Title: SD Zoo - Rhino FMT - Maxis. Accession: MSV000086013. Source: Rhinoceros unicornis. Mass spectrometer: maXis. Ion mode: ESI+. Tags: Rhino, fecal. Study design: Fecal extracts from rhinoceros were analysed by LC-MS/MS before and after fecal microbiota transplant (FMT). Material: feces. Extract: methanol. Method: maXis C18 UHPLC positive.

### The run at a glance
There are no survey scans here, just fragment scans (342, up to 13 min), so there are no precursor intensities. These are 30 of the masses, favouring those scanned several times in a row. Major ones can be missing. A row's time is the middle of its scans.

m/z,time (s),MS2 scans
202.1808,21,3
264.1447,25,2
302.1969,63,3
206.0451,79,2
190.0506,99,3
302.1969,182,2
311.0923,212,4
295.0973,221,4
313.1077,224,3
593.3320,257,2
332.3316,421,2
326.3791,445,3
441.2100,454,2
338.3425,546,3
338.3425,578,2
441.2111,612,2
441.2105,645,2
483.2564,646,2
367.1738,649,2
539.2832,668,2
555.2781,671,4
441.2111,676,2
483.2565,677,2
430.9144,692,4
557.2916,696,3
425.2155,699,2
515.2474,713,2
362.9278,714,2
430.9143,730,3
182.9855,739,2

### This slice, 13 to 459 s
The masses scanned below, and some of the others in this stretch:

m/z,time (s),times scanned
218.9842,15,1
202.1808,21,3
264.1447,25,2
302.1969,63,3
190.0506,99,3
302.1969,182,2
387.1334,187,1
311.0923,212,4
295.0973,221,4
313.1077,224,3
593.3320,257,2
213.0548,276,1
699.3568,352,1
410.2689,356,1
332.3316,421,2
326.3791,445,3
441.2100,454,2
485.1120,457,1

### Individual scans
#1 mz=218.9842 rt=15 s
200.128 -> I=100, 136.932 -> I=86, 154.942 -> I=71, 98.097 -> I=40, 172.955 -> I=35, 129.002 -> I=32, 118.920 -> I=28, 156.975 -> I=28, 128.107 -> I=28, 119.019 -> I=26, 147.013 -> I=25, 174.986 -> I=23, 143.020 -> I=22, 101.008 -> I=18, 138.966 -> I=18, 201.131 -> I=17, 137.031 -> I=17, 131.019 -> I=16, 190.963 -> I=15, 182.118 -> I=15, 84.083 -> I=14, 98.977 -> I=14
No formula scored well. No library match.

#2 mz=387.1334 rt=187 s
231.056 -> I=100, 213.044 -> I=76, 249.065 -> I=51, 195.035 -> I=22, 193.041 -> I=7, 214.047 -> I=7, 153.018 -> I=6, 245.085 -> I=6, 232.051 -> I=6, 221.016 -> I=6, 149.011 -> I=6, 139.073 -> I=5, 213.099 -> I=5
Tentative formulas, best first: C15H23N4O6S+, score 0.09. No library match.

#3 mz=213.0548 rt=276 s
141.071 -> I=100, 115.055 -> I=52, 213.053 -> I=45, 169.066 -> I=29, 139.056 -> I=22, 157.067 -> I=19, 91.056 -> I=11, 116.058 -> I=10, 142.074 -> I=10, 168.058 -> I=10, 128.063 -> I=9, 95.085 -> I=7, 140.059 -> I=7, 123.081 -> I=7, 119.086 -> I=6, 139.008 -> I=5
[M+H]+ of C13H8O3, probably urolithin B, O=c1oc2cc(O)ccc2c2ccccc12. Estimated probability 0.83.
Chance of each structure for C13H8O3 [M+H]+: urolithin B, O=c1oc2cc(O)ccc2c2ccccc12 83% | 4-hydroxybenzo[c]chromen-6-one, O=c1oc2c(O)cccc2c2ccccc12 4% | none of these 13%
Annotated peaks: m/z 115.055 C9H7+ loss of C4H2O3 | m/z 139.056 C11H7+ loss of C2H2O3 | m/z 141.071 C11H9+ loss of C2O3 | m/z 157.067 C11H9O+ loss of C2O2 | m/z 169.066 C12H9O+ loss of CO2 | m/z 213.053 precursor

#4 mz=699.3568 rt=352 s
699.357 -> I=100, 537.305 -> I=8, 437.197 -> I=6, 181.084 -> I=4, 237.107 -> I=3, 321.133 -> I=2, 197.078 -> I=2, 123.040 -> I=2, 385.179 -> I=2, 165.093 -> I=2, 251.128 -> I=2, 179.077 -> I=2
Losses from the precursor: C6H10O5 to 537.305. No formula scored well. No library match.

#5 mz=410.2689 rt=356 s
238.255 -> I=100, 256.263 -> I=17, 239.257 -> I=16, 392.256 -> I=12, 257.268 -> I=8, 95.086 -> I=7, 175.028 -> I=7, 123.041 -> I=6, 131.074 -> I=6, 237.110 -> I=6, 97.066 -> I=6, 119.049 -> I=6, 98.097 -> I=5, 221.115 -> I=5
Likely formula C19H40NO6P ([M+H]+, ion C19H41NO6P+). Estimated probability 0.78.
Annotated peaks: m/z 95.086 C7H11+ | m/z 97.066 C6H9O+ | m/z 98.097 C6H12N+ | m/z 119.049 C8H7O+ | m/z 238.255 C16H32N+ loss of C3H9O6P | m/z 256.263 C16H34NO+ loss of C3H7O5P | m/z 392.256 C19H39NO5P+ loss of H2O

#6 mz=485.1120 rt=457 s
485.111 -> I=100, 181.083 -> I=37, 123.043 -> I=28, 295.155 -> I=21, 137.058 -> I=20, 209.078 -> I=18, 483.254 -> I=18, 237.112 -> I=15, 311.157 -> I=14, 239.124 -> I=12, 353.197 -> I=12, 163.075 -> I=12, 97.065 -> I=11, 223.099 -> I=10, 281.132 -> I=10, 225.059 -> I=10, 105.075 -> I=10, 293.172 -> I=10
Ion formula probably C23H21F3N2NaO3S+. Another ion of the same compound would help confirm this. Estimated probability 0.84.
Annotated peaks: m/z 97.065 C6H9O+ | m/z 105.075 C5H13S+ | m/z 485.111 precursor

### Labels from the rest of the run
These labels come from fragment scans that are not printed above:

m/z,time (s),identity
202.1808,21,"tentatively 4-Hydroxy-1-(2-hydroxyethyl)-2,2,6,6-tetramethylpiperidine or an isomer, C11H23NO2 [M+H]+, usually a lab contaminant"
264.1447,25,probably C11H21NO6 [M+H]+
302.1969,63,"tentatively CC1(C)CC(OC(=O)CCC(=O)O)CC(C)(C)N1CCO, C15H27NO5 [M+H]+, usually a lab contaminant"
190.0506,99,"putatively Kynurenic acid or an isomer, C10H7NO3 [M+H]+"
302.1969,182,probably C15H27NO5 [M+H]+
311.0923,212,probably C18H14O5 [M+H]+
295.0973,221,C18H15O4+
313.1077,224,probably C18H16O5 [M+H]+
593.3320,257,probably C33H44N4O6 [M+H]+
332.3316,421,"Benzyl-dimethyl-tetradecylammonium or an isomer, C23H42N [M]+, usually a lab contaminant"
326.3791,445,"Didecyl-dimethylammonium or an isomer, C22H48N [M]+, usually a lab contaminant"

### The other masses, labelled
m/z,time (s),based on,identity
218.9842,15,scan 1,unlabelled
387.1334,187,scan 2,unlabelled
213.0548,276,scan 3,"likely urolithin B, C13H8O3 [M+H]+"
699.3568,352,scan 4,unlabelled
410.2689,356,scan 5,probably C19H40NO6P [M+H]+
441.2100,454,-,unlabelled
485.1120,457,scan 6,tentatively C23H21F3N2NaO3S+